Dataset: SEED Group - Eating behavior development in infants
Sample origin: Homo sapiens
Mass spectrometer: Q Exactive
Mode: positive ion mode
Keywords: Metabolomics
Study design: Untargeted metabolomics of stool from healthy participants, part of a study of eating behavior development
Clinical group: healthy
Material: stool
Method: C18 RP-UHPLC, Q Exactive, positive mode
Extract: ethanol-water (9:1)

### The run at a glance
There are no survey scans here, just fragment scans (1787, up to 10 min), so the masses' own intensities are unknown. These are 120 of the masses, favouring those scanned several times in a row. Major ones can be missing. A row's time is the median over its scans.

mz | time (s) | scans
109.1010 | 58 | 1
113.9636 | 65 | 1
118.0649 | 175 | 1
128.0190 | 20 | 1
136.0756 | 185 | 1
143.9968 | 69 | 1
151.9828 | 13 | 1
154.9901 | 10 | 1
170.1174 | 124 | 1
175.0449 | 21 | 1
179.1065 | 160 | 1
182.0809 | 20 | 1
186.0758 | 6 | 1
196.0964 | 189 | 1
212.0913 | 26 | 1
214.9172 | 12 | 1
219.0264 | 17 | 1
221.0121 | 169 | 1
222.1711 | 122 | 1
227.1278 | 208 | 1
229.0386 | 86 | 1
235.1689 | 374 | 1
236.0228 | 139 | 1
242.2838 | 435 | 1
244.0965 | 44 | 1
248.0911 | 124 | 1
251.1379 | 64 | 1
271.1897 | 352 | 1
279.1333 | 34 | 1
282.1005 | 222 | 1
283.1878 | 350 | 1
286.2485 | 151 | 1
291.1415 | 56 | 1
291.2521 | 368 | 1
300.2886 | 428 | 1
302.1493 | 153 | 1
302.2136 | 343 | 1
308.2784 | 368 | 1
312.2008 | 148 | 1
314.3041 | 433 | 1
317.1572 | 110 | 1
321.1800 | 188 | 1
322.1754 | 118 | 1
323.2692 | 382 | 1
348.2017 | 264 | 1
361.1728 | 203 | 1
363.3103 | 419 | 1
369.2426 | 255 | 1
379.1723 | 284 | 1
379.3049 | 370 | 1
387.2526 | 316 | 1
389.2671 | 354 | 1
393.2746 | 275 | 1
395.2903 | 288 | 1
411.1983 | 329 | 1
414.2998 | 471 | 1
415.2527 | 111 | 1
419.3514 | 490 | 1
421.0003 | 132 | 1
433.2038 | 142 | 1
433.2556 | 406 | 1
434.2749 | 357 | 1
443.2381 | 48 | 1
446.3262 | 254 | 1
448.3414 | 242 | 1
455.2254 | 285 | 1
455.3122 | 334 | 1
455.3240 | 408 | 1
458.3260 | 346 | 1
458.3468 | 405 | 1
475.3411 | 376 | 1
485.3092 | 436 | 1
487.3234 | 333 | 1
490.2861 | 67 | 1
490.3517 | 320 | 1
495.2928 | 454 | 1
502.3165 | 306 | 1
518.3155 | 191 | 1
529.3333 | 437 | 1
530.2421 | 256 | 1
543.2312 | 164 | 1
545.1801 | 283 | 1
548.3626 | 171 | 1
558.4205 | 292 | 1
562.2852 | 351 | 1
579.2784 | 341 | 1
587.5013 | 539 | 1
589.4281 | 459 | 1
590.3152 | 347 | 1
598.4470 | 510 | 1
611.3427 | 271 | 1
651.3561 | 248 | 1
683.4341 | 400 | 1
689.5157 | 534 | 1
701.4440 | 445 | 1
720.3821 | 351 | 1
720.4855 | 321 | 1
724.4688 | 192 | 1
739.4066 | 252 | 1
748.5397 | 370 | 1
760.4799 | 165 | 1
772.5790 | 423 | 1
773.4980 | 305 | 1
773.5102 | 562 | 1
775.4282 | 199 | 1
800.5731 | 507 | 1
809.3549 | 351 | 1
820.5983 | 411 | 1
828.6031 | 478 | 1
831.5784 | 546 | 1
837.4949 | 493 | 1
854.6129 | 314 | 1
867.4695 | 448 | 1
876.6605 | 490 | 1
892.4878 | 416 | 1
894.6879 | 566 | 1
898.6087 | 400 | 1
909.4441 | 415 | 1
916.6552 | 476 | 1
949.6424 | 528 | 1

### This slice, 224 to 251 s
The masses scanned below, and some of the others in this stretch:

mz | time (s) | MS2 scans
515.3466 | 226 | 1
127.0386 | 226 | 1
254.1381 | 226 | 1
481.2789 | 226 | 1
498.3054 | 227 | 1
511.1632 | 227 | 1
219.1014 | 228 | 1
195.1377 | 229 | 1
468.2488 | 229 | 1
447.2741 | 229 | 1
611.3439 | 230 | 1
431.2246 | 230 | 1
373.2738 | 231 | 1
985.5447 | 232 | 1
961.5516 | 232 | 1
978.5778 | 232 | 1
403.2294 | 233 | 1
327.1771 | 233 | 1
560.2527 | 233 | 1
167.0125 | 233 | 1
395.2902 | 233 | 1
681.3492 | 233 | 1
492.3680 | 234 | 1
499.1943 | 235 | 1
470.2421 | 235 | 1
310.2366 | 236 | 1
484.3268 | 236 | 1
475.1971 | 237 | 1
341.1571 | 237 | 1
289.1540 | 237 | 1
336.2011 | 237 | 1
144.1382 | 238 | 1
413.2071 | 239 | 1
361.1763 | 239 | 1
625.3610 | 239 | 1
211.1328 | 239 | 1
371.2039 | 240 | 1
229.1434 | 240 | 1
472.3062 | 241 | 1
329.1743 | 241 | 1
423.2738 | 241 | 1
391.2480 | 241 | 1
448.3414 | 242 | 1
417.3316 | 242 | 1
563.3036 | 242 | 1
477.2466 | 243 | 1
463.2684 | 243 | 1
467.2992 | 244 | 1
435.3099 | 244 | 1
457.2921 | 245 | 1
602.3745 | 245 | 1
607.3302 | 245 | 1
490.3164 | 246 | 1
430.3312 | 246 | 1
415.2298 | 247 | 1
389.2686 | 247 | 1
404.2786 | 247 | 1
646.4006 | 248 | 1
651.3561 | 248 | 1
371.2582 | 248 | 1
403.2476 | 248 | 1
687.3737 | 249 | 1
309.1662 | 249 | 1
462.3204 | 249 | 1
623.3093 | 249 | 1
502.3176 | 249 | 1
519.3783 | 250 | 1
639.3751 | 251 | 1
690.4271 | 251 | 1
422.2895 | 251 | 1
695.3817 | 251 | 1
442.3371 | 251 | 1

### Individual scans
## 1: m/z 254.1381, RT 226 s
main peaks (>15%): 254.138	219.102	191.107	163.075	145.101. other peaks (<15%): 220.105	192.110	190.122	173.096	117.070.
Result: Ibuprofen carboxy acid, CC(Cc1ccc(C(C)C(=O)O)cc1)C(=O)O; C13H16O4, [M+NH4]+. No standard was run.
Chance of each structure for C13H16O4 [M+NH4]+: 92% Ibuprofen carboxy acid, CC(Cc1ccc(C(C)C(=O)O)cc1)C(=O)O; 8% other
Annotated peaks: 254.138: precursor; 219.102: C13H15O3+; 191.107: C12H15O2+; 173.096: C12H13O+; 163.075: C10H11O2+; 145.101: C11H13+

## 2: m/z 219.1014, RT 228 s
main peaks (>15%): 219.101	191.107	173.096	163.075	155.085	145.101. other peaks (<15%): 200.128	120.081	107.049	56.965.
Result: Comes out with scan 1, and together they fit one molecule, C13H16O4, as [M+NH4]+ there and [M+H-H2O]+ here. So this ion is probably C13H15O3+.
Annotated peaks: 219.101: precursor; 191.107: C12H15O2+; 173.096: C12H13O+; 163.075: C10H11O2+; 155.085: C12H11+; 145.101: C11H13+; 107.049: C7H7O+

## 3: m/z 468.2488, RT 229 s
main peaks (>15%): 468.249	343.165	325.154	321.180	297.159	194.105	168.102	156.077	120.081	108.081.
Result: Best ion formula, uncertain: C26H34N3O5+.
Annotated peaks: 468.249: precursor; 343.165: C19H23N2O4+; 325.154: C19H21N2O3+; 321.180: C17H25N2O4+; 297.159: C18H21N2O2+; 194.105: C10H14N2O2+•; 168.102: C9H14NO2+; 156.077: C6H10N3O2+; 120.081: C8H10N+; 108.081: C7H10N+

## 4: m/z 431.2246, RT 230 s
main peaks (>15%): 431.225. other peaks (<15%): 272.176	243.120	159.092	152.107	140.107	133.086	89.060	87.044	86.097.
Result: By mass alone: 159.092 C10H11N2+, 152.107 C9H14NO+, 89.060 C4H9O2+, 87.044 C4H7O2+, 86.097 C5H12N+. Possible markers: 159.092 (tryptophan immonium), 89.060 (polyethylene glycol unit), 86.097 (leucine or isoleucine immonium).

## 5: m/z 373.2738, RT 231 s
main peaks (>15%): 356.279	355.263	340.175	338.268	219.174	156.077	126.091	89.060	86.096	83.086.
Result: Neutral losses: H2O to 355.263. By mass alone: 89.060 C4H9O2+, 86.096 C5H12N+, 83.086 C6H11+. Possible markers: 89.060 (polyethylene glycol unit), 86.096 (leucine or isoleucine immonium).

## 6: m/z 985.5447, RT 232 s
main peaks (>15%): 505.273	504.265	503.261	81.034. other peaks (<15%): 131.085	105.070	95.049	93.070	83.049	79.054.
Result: By mass alone: 131.085 C10H11+, 105.070 C8H9+, 93.070 C7H9+, 83.049 C5H7O+, 81.034 C5H5O+, 79.054 C6H7+.

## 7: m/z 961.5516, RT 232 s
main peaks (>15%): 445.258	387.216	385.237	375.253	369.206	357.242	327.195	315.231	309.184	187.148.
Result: Best ion formula, uncertain: C52H81O16+. Another ion of the same compound would help confirm this.
Annotated peaks: 445.258: C26H37O6+; 387.216: C23H31O5+; 385.237: C24H33O4+; 375.253: C23H35O4+; 369.206: C23H29O4+; 357.242: C23H33O3+; 327.195: C21H27O3+; 315.231: C21H31O2+; 309.184: C21H25O2+; 187.148: C14H19+

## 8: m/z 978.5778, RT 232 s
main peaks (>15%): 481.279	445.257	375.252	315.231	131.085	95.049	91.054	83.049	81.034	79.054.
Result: By mass alone: 131.085 C10H11+, 91.054 C7H7+, 83.049 C5H7O+, 81.034 C5H5O+, 79.054 C6H7+. Possible markers: 91.054 (benzyl or tropylium).

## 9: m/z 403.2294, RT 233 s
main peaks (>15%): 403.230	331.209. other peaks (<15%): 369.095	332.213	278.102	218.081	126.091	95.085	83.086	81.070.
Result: Likely formula C18H36O8 ([M+Na]+, ion C18H36NaO8+). A better scan would help confirm this.
Chance of each structure for C18H36O8 [M+Na]+: 32% CCC(C)COCCOCCOCCOCCOCCOCCC(=O)O; 17% CCCCCOCCOCCOCCOCCOCCOCCC(=O)O; 4% CC(O)COC(C)COC(C)COC(C)COC(C)COCCC(=O)O; 47% other
Annotated peaks: 403.230: precursor; 331.209: C15H32NaO6+; 95.085: C7H11+; 83.086: C6H11+; 81.070: C6H9+

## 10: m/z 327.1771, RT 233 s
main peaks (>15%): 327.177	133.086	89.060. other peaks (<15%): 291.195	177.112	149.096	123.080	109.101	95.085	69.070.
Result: Likely formula C15H28O6 ([M+Na]+, ion C15H28NaO6+).
Annotated peaks: 327.177: precursor; 177.112: C8H17O4+; 149.096: C10H13O+; 123.080: C8H11O+; 109.101: C8H13+; 95.085: C7H11+; 89.060: C4H9O2+; 69.070: C5H9+

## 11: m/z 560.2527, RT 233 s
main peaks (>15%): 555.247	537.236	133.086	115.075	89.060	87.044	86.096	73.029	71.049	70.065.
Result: By mass alone: 89.060 C4H9O2+, 87.044 C4H7O2+, 86.096 C5H12N+, 73.029 C3H5O2+, 71.049 C4H7O+, 70.065 C4H8N+. Possible markers: 89.060 (polyethylene glycol unit), 86.096 (leucine or isoleucine immonium), 70.065 (proline immonium).

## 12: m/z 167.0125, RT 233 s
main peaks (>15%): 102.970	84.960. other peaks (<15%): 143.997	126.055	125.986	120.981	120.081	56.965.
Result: Reads as calcium adduct ion (CaC5H7N2O2+).

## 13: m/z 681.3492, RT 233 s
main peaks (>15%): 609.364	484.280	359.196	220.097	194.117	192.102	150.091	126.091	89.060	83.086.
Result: By mass alone: 150.091 C9H12NO+, 89.060 C4H9O2+, 83.086 C6H11+. Possible markers: 89.060 (polyethylene glycol unit).

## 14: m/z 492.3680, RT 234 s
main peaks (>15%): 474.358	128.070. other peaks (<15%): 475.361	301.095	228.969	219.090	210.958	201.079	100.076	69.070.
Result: Best ion formula, uncertain: C29H50NO5+.
Annotated peaks: 474.358: C29H48NO4+; 128.070: C6H10NO2+; 69.070: C5H9+

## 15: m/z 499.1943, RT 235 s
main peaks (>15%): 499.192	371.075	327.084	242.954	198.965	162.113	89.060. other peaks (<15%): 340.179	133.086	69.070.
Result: By mass alone: 162.113 C7H16NO3+, 89.060 C4H9O2+, 69.070 C5H9+. Possible markers: 89.060 (polyethylene glycol unit).

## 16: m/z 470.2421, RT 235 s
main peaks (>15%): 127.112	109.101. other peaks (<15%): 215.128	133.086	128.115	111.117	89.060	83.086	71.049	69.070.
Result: Tentative formulas, best first: C20H42NO7P2+ 0.34. By mass alone: 109.101 C8H13+, 89.060 C4H9O2+, 69.070 C5H9+.

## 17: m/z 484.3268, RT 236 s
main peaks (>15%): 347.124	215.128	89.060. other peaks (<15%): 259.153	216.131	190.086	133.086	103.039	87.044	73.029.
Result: By mass alone: 103.039 C4H7O3+, 89.060 C4H9O2+, 87.044 C4H7O2+, 73.029 C3H5O2+. Possible markers: 89.060 (polyethylene glycol unit).

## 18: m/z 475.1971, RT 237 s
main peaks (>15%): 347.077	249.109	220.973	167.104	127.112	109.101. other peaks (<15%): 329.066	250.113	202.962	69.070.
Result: Best ion formula, uncertain: C20H36NaO9S+.
Annotated peaks: 347.077: C12H20NaO8S+; 329.066: C12H18NaO7S+; 249.109: C12H18NaO4+; 220.973: C4H6NaO7S+; 202.962: C4H4NaO6S+; 167.104: C8H16NaO2+; 127.112: C8H15O+; 109.101: C8H13+; 69.070: C5H9+

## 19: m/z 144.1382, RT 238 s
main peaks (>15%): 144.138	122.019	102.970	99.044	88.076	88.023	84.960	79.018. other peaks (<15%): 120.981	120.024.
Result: Likely formula C8H17NO ([M+H]+, ion C8H18NO+). Some main peaks are unassigned, so the spectrum may be mixed.

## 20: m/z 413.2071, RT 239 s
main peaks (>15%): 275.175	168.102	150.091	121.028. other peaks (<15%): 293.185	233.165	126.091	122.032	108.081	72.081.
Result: Composition C23H29N2O5+; not identified further.
Annotated peaks: 293.185: C16H25N2O3+; 275.175: C16H23N2O2+; 168.102: C9H14NO2+; 150.091: C9H12NO+; 121.028: C7H5O2+; 108.081: C7H10N+

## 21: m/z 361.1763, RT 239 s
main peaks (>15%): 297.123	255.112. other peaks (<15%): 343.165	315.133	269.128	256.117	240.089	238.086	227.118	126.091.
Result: Tentative formulas, best first: C19H25N2O5+ 0.54. If right, neutral C19H24N2O5, [M+H]+. If C19H25N2O5+: fragments: 343.165 C19H23N2O4+, 315.133 C17H19N2O4+, 297.123 C17H17N2O3+, 269.128 C16H17N2O2+, 255.112 C15H15N2O2+, 227.118 C14H15N2O+, 126.091 C7H12NO+. Neutral losses: C2H6O to 315.133.

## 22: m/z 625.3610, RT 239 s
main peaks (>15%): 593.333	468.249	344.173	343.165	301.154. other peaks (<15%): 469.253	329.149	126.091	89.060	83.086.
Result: Likely formula C34H48N4O7 ([M+H]+, ion C34H49N4O7+).
Annotated peaks: 593.333: C33H45N4O6+; 468.249: C26H34N3O5+; 344.173: C19H24N2O4+•; 343.165: C19H23N2O4+; 329.149: C18H21N2O4+; 301.154: C17H21N2O3+; 126.091: C7H12NO+; 83.086: C6H11+

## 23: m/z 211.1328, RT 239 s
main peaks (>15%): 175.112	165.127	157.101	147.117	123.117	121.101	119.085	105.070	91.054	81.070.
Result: Tentatively the lipid FA 12:2;O2 (C12H20O4, [M+H-H2O]+).
Annotated peaks: 175.112: C12H15O+; 165.127: C11H17O+; 157.101: C12H13+; 147.117: C11H15+; 123.117: C9H15+; 121.101: C9H13+; 119.085: C9H11+; 105.070: C8H9+; 91.054: C7H7+; 81.070: C6H9+

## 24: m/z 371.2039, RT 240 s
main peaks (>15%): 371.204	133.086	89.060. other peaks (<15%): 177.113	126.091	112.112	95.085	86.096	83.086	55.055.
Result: By mass alone: 126.091 C7H12NO+, 112.112 C7H14N+, 95.085 C7H11+, 89.060 C4H9O2+, 86.096 C5H12N+, 83.086 C6H11+, 55.055 C4H7+. Possible markers: 89.060 (polyethylene glycol unit), 86.096 (leucine or isoleucine immonium).

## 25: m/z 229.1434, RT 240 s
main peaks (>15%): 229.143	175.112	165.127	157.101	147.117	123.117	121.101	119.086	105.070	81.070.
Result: Elutes with scan 23, and together they fit one molecule, C12H20O4, as [M+H-H2O]+ there and [M+H]+ here. C12H20O4, seen as [M+H]+: FA 12:2;O2.
Annotated peaks: 229.143: precursor; 175.112: C12H15O+; 165.127: C11H17O+; 157.101: C12H13+; 147.117: C11H15+; 123.117: C9H15+; 121.101: C9H13+; 119.086: C9H11+; 105.070: C8H9+; 81.070: C6H9+

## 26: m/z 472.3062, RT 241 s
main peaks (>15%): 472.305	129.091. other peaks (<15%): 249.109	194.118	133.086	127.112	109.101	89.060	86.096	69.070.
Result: Best ion formula, uncertain: C28H42NO5+. A better scan would help confirm this.
Annotated peaks: 472.305: precursor; 194.118: C11H16NO2+; 129.091: C7H13O2+; 127.112: C8H15O+; 109.101: C8H13+; 86.096: C5H12N+; 69.070: C5H9+

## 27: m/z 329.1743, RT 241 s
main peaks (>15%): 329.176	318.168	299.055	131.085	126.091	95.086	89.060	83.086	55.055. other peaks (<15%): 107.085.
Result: By mass alone: 131.085 C10H11+, 126.091 C7H12NO+, 107.085 C8H11+, 95.086 C7H11+, 89.060 C4H9O2+, 83.086 C6H11+, 55.055 C4H7+. Possible markers: 89.060 (polyethylene glycol unit).

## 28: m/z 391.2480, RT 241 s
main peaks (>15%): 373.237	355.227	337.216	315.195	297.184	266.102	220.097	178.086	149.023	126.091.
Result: Composition C23H35O5+; not identified further.
Annotated peaks: 373.237: C23H33O4+; 355.227: C23H31O3+; 337.216: C23H29O2+; 315.195: C20H27O3+; 297.184: C20H25O2+; 149.023: C8H5O3+

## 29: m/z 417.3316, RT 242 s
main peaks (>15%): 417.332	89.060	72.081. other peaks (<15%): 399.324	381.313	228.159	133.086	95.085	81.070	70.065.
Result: Likely formula C22H44N2O5 ([M+H]+, ion C22H45N2O5+).
Annotated peaks: 417.332: precursor; 381.313: C22H41N2O3+; 228.159: C12H22NO3+; 95.085: C7H11+; 81.070: C6H9+; 72.081: C4H10N+; 70.065: C4H8N+

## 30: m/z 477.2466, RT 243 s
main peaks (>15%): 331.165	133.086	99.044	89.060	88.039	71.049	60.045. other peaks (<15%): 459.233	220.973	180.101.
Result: By mass alone: 89.060 C4H9O2+, 88.039 C3H6NO2+, 71.049 C4H7O+, 60.045 C2H6NO+. Possible markers: 89.060 (polyethylene glycol unit).

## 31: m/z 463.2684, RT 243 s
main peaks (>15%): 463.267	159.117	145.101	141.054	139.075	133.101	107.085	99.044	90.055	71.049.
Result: Composition C26H39O7+; not identified further.
Annotated peaks: 463.267: precursor; 159.117: C12H15+; 145.101: C11H13+; 141.054: C7H9O3+; 139.075: C8H11O2+; 107.085: C8H11+; 99.044: C5H7O2+; 71.049: C4H7O+

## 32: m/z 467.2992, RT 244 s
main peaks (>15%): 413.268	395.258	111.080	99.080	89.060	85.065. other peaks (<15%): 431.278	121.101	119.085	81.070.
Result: Composition C26H43O7+; not identified further.
Annotated peaks: 431.278: C26H39O5+; 413.268: C26H37O4+; 395.258: C26H35O3+; 121.101: C9H13+; 119.085: C9H11+; 111.080: C7H11O+; 99.080: C6H11O+; 85.065: C5H9O+; 81.070: C6H9+

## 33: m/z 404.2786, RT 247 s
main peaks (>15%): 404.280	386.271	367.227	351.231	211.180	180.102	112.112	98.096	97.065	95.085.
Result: Best ion formula, uncertain: C24H38NO4+.
Chance of each structure: 10% CC(CCC(=O)O)C1CCC2C3CCC4CC(=O)CCC4(C)C3CC(=O)NC12C as [M+H]+; 9% Bufalin, CC12CCC(O)CC1CCC1C2CCC2(C)C(c3ccc(=O)oc3)CCC12O as [M+NH4]+; 81% other
Annotated peaks: 404.280: precursor; 386.271: C24H36NO3+; 351.231: C24H31O2+; 180.102: C10H14NO2+; 112.112: C7H14N+; 98.096: C6H12N+; 97.065: C6H9O+; 95.085: C7H11+

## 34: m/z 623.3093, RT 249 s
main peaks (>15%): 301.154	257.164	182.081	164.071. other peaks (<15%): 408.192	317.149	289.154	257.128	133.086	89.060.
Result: Likely formula C33H42N4O8 ([M+H]+, ion C33H43N4O8+).
Annotated peaks: 408.192: C23H26N3O4+; 317.149: C17H21N2O4+; 301.154: C17H21N2O3+; 289.154: C16H21N2O3+; 257.164: C16H21N2O+; 257.128: C15H17N2O2+; 182.081: C9H12NO3+; 164.071: C9H10NO2+

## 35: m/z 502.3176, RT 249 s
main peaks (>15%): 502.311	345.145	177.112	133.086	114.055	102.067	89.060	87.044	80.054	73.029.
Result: Best ion formula, uncertain: C29H44NO6+. A better scan would help confirm this.
Annotated peaks: 502.311: precursor; 114.055: C5H8NO2+; 87.044: C4H7O2+; 73.029: C3H5O2+

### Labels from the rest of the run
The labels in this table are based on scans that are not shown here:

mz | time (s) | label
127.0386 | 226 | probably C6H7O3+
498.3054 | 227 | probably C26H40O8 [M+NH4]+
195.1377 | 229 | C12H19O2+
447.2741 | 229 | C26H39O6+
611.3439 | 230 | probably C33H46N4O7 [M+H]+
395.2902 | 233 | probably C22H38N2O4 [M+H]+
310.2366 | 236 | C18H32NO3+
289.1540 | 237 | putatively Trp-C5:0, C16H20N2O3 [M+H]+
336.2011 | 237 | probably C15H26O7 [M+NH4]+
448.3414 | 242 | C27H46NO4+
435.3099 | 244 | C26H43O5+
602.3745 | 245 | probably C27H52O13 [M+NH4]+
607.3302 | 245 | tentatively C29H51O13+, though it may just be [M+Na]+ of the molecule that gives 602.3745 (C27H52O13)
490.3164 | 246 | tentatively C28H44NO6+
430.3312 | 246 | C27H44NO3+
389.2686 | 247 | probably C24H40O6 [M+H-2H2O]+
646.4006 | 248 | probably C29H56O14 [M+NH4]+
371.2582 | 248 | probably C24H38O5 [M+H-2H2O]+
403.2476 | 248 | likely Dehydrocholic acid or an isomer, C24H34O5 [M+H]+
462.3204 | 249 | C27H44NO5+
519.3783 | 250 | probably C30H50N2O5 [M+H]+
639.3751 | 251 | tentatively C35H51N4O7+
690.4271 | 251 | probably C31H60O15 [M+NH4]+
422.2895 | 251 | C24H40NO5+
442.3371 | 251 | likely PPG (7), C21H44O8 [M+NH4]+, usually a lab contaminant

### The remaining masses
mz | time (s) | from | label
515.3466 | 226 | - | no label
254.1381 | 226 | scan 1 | Ibuprofen carboxy acid, C13H16O4 [M+NH4]+
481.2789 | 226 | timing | probably [M+H]+ of the molecule that gives 498.3054 (C26H40O8)
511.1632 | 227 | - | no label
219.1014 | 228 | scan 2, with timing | probably [M+H-H2O]+ of the molecule that gives 254.1381 (Ibuprofen carboxy acid)
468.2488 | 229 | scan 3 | tentatively C26H34N3O5+
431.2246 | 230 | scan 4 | no label
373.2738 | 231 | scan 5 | no label
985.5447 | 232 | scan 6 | no label
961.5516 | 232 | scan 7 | tentatively C52H81O16+
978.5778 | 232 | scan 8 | no label
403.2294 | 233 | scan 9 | probably C18H36O8 [M+Na]+
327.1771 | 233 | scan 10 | probably C15H28O6 [M+Na]+
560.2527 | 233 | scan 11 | no label
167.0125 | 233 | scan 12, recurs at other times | probably a calcium adduct ion (perhaps background, or a peak's tail)
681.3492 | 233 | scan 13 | no label
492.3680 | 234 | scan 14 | tentatively C29H50NO5+
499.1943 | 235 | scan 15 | no label
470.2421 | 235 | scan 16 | no label
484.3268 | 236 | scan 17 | no label
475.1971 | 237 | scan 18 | tentatively C20H36NaO9S+
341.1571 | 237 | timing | probably [M+Na]+ of the molecule that gives 336.2011 (C15H26O7)
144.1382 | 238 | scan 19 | probably C8H17NO [M+H]+ (the spectrum may be mixed)
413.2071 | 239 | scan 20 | C23H29N2O5+
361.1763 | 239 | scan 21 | no label
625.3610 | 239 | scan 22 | probably C34H48N4O7 [M+H]+
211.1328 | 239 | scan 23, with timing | probably [M+H-H2O]+ of the molecule that gives 229.1434 (putatively FA 12:2;O2)
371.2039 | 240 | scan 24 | no label
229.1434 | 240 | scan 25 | putatively FA 12:2;O2, C12H20O4 [M+H]+
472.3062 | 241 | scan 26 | tentatively C28H42NO5+
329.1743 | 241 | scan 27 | no label
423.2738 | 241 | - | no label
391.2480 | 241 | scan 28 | C23H35O5+
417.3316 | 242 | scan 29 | probably C22H44N2O5 [M+H]+
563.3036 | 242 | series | likely a PEG-type polymer or detergent, in a series 44.026 Da apart in neutral mass
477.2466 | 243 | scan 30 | no label
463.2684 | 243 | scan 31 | C26H39O7+
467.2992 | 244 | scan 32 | C26H43O7+
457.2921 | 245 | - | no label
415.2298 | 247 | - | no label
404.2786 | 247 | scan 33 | tentatively C24H38NO4+
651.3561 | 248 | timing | probably [M+Na]+ of the molecule that gives 646.4006 (C29H56O14)
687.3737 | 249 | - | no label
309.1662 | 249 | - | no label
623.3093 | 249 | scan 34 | probably C33H42N4O8 [M+H]+
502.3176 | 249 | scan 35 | tentatively C29H44NO6+
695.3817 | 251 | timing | probably [M+Na]+ of the molecule that gives 690.4271 (C31H60O15)

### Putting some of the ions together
- At 226 s, 2 masses probably come from one molecule, Ibuprofen carboxy acid (C13H16O4): 254.1381 [M+NH4]+ and 219.1014 [M+H-H2O]+.
- At 227 s, 2 masses probably come from one molecule, C26H40O8: 498.3054 [M+NH4]+ and 481.2789 [M+H]+.
- At 237 s, 2 masses probably come from one molecule, C15H26O7: 336.2011 [M+NH4]+ and 341.1571 [M+Na]+.
- At 240 s, 2 masses probably come from one molecule, putatively FA 12:2;O2 (C12H20O4): 229.1434 [M+H]+ and 211.1328 [M+H-H2O]+.
- At 248 s, 2 masses probably come from one molecule, C29H56O14: 646.4006 [M+NH4]+ and 651.3561 [M+Na]+.
- At 251 s, 2 masses probably come from one molecule, C31H60O15: 690.4271 [M+NH4]+ and 695.3817 [M+Na]+.